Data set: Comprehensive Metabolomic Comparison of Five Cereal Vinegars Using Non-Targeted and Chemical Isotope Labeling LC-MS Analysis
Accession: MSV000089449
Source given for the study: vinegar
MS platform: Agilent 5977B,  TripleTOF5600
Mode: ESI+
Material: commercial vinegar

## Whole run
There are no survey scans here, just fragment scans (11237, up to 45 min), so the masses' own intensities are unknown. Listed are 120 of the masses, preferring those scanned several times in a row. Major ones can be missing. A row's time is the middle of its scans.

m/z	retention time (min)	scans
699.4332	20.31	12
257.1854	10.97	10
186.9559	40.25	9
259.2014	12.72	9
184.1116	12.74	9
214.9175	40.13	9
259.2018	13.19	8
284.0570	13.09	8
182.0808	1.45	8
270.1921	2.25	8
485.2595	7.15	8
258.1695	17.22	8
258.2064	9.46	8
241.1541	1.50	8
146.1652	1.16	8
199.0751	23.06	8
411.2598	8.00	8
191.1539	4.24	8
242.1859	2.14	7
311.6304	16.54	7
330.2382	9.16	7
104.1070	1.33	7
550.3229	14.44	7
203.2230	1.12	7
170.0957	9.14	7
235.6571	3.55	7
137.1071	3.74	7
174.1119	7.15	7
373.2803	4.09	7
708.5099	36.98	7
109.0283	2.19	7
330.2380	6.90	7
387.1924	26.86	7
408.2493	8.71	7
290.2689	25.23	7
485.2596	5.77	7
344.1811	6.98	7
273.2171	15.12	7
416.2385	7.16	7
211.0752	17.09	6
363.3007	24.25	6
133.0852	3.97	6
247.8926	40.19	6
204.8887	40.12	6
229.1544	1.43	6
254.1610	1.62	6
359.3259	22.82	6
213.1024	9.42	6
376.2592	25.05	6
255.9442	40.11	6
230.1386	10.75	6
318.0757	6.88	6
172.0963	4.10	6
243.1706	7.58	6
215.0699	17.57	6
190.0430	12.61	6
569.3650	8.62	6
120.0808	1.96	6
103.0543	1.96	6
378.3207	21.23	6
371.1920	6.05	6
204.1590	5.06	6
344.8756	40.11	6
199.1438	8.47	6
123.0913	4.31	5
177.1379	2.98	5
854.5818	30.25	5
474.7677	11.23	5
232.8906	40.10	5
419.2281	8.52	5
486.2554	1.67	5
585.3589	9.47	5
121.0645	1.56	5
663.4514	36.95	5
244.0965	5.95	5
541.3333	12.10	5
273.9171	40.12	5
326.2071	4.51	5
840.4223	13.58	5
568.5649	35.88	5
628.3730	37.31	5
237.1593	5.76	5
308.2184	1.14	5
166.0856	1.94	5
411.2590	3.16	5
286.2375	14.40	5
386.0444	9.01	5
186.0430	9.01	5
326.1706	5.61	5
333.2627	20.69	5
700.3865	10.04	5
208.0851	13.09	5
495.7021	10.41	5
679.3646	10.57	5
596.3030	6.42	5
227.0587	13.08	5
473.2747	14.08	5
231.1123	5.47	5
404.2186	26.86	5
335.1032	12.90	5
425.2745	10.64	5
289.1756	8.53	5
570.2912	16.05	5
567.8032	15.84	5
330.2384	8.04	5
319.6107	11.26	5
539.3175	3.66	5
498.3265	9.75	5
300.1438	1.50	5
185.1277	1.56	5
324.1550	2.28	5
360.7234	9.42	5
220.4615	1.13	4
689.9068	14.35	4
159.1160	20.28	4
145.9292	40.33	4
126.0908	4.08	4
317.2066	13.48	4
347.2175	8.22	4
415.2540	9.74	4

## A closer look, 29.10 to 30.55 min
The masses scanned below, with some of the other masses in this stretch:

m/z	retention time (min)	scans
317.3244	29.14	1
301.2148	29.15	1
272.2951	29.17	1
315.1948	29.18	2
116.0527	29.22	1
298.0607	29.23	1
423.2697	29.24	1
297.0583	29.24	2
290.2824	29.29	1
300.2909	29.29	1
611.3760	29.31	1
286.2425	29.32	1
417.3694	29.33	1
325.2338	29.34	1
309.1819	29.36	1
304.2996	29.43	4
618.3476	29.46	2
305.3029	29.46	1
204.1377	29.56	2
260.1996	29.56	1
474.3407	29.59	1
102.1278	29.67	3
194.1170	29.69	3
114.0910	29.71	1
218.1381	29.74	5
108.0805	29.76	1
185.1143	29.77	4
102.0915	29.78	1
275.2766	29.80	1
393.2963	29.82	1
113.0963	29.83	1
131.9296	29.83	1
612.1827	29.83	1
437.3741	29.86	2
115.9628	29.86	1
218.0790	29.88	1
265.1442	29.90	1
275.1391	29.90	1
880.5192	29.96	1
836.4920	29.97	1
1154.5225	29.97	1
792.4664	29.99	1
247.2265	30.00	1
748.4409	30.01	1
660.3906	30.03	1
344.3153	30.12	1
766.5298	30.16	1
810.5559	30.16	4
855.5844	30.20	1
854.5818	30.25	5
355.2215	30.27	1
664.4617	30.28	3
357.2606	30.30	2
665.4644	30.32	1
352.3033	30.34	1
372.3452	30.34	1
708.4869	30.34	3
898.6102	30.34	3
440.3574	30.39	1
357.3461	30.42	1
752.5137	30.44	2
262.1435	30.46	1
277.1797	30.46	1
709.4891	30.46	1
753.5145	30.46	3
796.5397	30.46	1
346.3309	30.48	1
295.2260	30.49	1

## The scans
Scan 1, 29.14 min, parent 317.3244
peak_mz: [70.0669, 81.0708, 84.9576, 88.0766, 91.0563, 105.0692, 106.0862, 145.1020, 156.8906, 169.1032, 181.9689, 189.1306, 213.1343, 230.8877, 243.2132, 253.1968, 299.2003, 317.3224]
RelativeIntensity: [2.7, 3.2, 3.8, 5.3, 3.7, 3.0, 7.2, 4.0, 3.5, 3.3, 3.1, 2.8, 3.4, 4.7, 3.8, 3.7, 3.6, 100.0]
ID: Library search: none. No formula scored well. By mass alone: 106.0862 C4H12NO2+, 88.0766 C4H10NO+, 81.0708 C6H9+.

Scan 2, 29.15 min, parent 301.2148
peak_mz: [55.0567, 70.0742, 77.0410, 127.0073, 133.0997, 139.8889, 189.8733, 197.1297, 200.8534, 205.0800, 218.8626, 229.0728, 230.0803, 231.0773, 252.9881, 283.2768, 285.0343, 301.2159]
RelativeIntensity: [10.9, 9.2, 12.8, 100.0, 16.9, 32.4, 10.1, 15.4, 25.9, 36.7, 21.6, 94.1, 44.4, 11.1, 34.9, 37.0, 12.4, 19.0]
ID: Best ion formula, uncertain: C20H29O2+. This spectrum alone may not be enough to confirm it.

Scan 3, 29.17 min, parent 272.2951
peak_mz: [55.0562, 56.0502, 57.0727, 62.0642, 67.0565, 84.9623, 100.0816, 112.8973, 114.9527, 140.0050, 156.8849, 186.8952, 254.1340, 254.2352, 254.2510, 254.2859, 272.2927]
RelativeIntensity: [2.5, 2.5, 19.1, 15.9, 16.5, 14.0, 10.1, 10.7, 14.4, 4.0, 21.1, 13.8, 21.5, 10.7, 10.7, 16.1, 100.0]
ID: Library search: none. No formula scored well. Precursor loses H2O to 254.2859. By mass alone: 56.0502 C3H6N+.

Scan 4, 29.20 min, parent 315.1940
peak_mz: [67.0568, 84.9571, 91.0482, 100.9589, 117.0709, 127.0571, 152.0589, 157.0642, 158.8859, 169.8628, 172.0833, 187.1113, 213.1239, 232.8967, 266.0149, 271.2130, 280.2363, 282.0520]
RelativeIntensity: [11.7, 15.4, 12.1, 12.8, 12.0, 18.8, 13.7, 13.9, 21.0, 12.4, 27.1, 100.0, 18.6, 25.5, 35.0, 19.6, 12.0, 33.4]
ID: Likely formula C20H26O3 ([M+H]+, ion C20H27O3+).

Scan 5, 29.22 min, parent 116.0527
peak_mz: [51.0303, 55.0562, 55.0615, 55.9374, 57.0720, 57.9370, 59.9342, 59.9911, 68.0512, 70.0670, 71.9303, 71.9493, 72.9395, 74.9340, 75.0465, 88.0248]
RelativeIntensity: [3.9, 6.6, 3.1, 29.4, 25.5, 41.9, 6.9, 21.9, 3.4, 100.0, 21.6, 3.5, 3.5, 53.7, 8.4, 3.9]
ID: Best ion formula, uncertain: C5H10NS+. This spectrum alone may not be enough to confirm it. Some main peaks are unassigned, so the spectrum may be mixed.

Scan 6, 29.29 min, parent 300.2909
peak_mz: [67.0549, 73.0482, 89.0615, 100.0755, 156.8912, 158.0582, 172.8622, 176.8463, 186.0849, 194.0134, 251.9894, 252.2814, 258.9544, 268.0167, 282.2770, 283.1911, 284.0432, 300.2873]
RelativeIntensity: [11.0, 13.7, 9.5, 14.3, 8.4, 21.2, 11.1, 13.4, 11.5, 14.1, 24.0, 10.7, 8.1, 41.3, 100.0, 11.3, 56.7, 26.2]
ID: Best ion formula, uncertain: C18H38NO2+. A better scan would help confirm this. Some main peaks are unassigned, so the spectrum may be mixed.

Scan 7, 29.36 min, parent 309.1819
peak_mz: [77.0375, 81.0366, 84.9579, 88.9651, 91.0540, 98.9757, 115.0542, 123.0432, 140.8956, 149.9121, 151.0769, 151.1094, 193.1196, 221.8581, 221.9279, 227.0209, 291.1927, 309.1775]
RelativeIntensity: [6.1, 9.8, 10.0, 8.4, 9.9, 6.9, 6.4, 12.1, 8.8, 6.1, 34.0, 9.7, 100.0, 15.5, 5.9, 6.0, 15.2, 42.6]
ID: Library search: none. No formula scored well. By mass alone: 115.0542 C9H7+, 91.0540 C7H7+.

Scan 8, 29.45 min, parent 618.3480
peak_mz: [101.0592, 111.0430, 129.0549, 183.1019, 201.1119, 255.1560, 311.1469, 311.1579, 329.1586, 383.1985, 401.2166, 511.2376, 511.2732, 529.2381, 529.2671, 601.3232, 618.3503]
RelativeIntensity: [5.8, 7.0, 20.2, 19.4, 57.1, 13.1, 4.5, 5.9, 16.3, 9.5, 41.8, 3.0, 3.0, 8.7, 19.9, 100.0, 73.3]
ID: [M+NH4]+ of C30H48O12, probably (AA-BD)3 cyclic, O=C1CCCCC(=O)OCCCCOC(=O)CCCCC(=O)OCCCCOC(=O)CCCCC(=O)OCCCCO1. Class: Carboxylic acids and derivatives.
Fragment ions: 101.0592 = C5H9O2+; 129.0549 = C6H9O3+; 183.1019 = C10H15O3+; 201.1119 = C10H17O4+; 329.1586 = C16H25O7+; 401.2166 = C20H33O8+; 529.2671 = C26H41O11+; 601.3232 = C30H49O12+; 618.3503 = C30H52NO12+ (precursor)
Chance of each structure for C30H48O12 [M+NH4]+: (AA-BD)3 cyclic, O=C1CCCCC(=O)OCCCCOC(=O)CCCCC(=O)OCCCCOC(=O)CCCCC(=O)OCCCCO1 0.77; something else 0.23

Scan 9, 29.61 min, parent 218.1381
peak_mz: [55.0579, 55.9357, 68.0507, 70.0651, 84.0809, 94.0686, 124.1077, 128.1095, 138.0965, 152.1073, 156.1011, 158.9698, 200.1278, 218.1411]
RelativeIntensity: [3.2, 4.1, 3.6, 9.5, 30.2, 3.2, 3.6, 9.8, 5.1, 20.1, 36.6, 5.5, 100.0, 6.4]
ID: Ion formula C10H20NO4+; adduct and structure open.
Fragment ions: 70.0651 = C4H8N+; 84.0809 = C5H10N+; 152.1073 = C9H14NO+; 156.1011 = C8H14NO2+; 200.1278 = C10H18NO3+; 218.1411 = C10H20NO4+ (precursor)

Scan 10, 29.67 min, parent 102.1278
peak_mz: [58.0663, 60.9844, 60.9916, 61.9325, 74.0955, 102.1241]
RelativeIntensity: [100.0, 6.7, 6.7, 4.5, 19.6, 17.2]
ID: Likely formula C6H15N ([M+H]+, ion C6H16N+). Class: Organonitrogen compounds.
Fragment ions: 58.0663 = C3H8N+; 74.0955 = C4H12N+
Chance of each structure for C6H15N [M+H]+: Triethylamine, CCN(CC)CC 0.30; hexylamine, CCCCCCN 0.17; 1,3-Dimethylbutylamine, CC(C)CC(C)N 0.10; something else 0.43

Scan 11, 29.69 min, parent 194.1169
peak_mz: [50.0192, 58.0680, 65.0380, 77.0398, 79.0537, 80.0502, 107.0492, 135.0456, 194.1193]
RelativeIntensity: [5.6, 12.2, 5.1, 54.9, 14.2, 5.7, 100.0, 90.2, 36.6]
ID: Ion formula C11H16NO2+; adduct and structure open.
Fragment ions: 65.0380 = C5H5+; 77.0398 = C6H5+; 79.0537 = C6H7+; 80.0502 = C5H6N+; 107.0492 = C7H7O+; 194.1193 = C11H16NO2+ (precursor)

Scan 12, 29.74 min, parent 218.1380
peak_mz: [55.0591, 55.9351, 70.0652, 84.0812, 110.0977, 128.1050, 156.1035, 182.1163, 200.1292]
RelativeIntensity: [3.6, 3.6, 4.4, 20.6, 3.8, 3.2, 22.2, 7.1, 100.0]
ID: Ion formula C10H20NO4+; adduct and structure open.
Fragment ions: 70.0652 = C4H8N+; 84.0812 = C5H10N+; 200.1292 = C10H18NO3+

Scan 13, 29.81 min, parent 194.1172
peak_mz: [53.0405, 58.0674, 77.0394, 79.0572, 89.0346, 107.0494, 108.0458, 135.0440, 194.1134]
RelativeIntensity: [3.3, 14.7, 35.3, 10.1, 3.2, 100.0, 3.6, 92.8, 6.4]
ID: Ion formula C11H16NO2+; adduct and structure open.
Fragment ions: 77.0394 = C6H5+; 107.0494 = C7H7O+; 135.0440 = C8H7O2+
Chance of each structure for C11H16NO2 [M]+: (4-carboxyphenyl)methyl-trimethylazanium, C[N+](C)(C)Cc1ccc(C(=O)O)cc1 0.12; C[N+](C)(C)CC(=O)c1ccc(O)cc1 (in silico) 0.05; something else 0.83

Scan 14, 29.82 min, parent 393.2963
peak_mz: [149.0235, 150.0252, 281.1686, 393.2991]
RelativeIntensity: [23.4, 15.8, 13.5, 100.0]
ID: Ion formula C22H42NaO4+; adduct and structure open.

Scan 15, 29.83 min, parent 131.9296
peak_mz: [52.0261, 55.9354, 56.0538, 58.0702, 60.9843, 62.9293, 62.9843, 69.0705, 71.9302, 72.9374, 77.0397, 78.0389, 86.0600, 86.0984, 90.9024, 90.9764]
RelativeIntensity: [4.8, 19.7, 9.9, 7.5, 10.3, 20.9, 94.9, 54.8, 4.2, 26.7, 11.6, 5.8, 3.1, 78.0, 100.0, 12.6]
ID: Likely inorganic or metal-containing ion.

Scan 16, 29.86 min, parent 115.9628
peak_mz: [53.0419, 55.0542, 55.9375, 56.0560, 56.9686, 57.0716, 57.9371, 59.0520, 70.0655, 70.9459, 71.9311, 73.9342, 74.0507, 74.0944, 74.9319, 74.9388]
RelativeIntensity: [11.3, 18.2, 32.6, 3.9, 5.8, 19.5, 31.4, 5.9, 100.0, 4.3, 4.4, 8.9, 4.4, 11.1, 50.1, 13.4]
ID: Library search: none. No formula scored well.

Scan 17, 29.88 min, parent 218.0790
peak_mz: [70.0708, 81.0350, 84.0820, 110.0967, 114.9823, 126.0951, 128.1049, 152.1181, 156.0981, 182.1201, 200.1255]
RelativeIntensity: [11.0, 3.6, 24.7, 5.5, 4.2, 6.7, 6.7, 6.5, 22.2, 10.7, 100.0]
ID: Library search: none. No formula scored well. By mass alone: 110.0967 C7H12N+, 84.0820 C5H10N+. Often a marker: 84.0820 (lysine or pipecolate immonium); isomers are possible.

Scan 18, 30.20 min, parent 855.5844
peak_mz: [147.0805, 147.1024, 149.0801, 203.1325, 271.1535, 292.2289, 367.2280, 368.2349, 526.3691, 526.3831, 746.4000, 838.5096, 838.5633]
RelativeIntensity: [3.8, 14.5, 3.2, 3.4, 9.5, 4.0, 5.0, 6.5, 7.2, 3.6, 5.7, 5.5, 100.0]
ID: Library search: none. No formula scored well. Precursor loses NH3 to 838.5633. By mass alone: 147.1024 C7H15O3+.

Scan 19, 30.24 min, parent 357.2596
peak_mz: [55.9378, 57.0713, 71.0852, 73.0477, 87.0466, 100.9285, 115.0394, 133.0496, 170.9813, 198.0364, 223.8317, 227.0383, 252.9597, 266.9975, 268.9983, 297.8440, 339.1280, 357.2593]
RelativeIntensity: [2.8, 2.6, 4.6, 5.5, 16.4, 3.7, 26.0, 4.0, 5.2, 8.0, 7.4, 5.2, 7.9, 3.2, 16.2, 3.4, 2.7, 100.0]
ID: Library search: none. No formula scored well. By mass alone: 115.0394 C5H7O3+, 71.0852 C5H11+.

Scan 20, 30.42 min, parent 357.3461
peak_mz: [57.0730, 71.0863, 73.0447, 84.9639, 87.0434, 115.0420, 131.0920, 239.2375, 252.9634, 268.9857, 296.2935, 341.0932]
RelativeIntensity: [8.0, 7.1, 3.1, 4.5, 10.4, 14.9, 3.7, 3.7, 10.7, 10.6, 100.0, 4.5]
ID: Likely formula C21H44N2O2 ([M+H]+, ion C21H45N2O2+).
Fragment ions: 71.0863 = C5H11+; 87.0434 = C4H7O2+; 296.2935 = C19H38NO+
Chance of each structure for C21H44N2O2 [M+H]+: 3-(hexadecanoylamino)-N,N-dimethylpropan-1-amine oxide, CCCCCCCCCCCCCCCC(=O)NCCC[N+](C)(C)[O-] 0.39; something else 0.61

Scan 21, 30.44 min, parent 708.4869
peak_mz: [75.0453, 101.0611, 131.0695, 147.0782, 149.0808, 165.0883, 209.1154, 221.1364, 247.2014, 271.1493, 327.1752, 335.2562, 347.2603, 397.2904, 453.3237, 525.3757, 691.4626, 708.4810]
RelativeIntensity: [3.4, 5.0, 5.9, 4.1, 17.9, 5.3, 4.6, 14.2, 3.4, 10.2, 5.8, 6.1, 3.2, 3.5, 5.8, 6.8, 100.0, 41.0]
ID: Likely formula C36H66O12 ([M+NH4]+, ion C36H70NO12+).
Fragment ions: 131.0695 = C6H11O3+; 149.0808 = C6H13O4+; 271.1493 = C21H19+; 327.1752 = C24H23O+; 691.4626 = C36H67O12+

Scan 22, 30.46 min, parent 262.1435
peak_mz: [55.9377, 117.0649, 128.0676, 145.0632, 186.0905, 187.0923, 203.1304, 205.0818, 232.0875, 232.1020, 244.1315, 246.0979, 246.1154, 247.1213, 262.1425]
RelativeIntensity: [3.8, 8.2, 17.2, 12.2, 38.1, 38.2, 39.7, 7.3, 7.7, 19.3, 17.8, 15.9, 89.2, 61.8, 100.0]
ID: Best ion formula, uncertain: C15H20NO3+.

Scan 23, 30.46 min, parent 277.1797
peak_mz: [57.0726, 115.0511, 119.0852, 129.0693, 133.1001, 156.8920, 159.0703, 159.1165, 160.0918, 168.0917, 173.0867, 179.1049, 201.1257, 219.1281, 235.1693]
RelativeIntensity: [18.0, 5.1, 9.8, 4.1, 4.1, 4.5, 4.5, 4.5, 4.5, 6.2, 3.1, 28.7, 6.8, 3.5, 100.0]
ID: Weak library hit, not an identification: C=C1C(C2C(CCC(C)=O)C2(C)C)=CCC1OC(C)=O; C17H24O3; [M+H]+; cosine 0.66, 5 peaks. Ranked ion formulas (unconfirmed): C17H25O3+ 0.44. Precursor loses C2H2O to 235.1693. By mass alone: 119.0852 C9H11+.

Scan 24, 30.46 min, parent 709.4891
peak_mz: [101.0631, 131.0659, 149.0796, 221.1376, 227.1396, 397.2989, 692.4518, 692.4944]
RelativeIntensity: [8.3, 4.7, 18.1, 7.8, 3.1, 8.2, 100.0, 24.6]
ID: Best ion formula, uncertain: C36H70NO12+. The selected precursor is its M+1 isotope peak.

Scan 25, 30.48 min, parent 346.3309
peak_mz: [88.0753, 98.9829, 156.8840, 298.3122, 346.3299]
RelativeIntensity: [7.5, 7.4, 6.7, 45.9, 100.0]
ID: Best ion formula, uncertain: C20H44NO3+.
Fragment ions: 88.0753 = C4H10NO+; 298.3122 = C19H40NO+; 346.3299 = C20H44NO3+ (precursor)

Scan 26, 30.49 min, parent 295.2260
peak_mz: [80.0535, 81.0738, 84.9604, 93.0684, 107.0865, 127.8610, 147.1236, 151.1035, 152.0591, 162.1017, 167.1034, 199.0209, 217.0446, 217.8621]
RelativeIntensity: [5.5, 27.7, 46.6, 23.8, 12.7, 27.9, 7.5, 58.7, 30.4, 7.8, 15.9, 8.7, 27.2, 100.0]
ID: Best ion formula, uncertain: C18H31O3+. Some main peaks are unassigned, so the spectrum may be mixed.

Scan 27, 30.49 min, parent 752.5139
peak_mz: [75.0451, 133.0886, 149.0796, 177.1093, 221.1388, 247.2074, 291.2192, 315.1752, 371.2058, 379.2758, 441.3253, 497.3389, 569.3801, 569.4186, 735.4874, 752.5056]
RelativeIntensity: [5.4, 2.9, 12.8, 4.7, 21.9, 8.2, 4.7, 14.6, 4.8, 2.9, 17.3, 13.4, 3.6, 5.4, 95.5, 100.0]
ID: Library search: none. No formula scored well. Precursor loses NH3 to 735.4874. By mass alone: 75.0451 C3H7O2+.

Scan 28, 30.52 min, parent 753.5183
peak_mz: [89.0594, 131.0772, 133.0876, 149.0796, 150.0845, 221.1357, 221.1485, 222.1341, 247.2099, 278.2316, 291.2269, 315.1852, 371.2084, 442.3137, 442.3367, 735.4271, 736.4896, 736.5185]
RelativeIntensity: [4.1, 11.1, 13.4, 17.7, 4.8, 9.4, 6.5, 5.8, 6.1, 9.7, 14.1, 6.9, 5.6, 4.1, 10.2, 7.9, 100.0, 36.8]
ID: Best ion formula, uncertain: C38H74NO13+. The selected precursor is its M+1 isotope peak.

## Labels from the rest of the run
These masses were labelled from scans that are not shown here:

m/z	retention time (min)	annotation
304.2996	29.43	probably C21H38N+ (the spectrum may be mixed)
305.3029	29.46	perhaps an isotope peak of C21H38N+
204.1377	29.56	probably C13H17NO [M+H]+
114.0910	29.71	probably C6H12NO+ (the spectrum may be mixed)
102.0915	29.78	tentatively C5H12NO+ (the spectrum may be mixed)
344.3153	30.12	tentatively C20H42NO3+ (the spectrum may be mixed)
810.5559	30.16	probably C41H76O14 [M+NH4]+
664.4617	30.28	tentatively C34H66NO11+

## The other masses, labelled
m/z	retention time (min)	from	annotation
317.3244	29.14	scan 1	unknown
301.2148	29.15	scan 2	tentatively C20H29O2+
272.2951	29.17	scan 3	unknown
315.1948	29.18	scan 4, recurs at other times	probably C20H26O3 [M+H]+ (perhaps background, or a peak's tail)
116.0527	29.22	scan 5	tentatively C5H10NS+ (the spectrum may be mixed)
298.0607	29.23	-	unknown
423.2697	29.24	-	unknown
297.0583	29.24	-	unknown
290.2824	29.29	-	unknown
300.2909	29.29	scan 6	tentatively C18H38NO2+ (the spectrum may be mixed)
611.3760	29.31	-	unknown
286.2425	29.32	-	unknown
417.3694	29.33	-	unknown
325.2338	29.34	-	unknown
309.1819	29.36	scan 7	unknown
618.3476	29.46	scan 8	likely (AA-BD)3 cyclic, C30H48O12 [M+NH4]+, usually a lab contaminant
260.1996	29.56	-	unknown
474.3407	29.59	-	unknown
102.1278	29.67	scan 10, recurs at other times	probably C6H15N [M+H]+ (perhaps background, or a peak's tail)
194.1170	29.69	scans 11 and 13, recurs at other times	C11H16NO2+ (perhaps background, or a peak's tail)
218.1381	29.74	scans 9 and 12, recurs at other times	C10H20NO4+ (perhaps background, or a peak's tail)
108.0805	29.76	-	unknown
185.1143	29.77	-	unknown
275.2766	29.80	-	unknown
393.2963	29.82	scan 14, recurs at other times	probably C22H42NaO4+ (perhaps background, or a peak's tail)
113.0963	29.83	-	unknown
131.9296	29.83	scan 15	probably an inorganic or metal-containing ion
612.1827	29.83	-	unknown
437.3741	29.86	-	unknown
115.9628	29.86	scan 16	unknown
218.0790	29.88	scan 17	unknown
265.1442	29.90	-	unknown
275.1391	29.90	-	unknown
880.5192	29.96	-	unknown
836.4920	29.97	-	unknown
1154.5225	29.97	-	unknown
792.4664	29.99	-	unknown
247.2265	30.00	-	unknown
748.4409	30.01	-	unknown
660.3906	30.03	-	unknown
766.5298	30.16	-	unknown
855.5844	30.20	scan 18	unknown
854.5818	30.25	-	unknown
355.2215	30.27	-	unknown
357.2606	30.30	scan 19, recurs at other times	unknown (perhaps background, or a peak's tail)
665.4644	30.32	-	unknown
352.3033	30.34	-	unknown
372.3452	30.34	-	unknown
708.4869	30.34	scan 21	probably C36H66O12 [M+NH4]+
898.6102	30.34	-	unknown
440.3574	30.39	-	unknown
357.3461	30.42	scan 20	probably C21H44N2O2 [M+H]+
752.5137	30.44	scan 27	unknown
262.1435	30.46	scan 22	tentatively C15H20NO3+
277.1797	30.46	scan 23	unknown
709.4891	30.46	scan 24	perhaps an isotope peak of C36H70NO12+
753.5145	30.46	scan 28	perhaps an isotope peak of C38H74NO13+
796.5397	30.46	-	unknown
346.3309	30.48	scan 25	tentatively C20H44NO3+
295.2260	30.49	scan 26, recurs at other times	tentatively C18H31O3+ (the spectrum may be mixed) (perhaps background, or a peak's tail)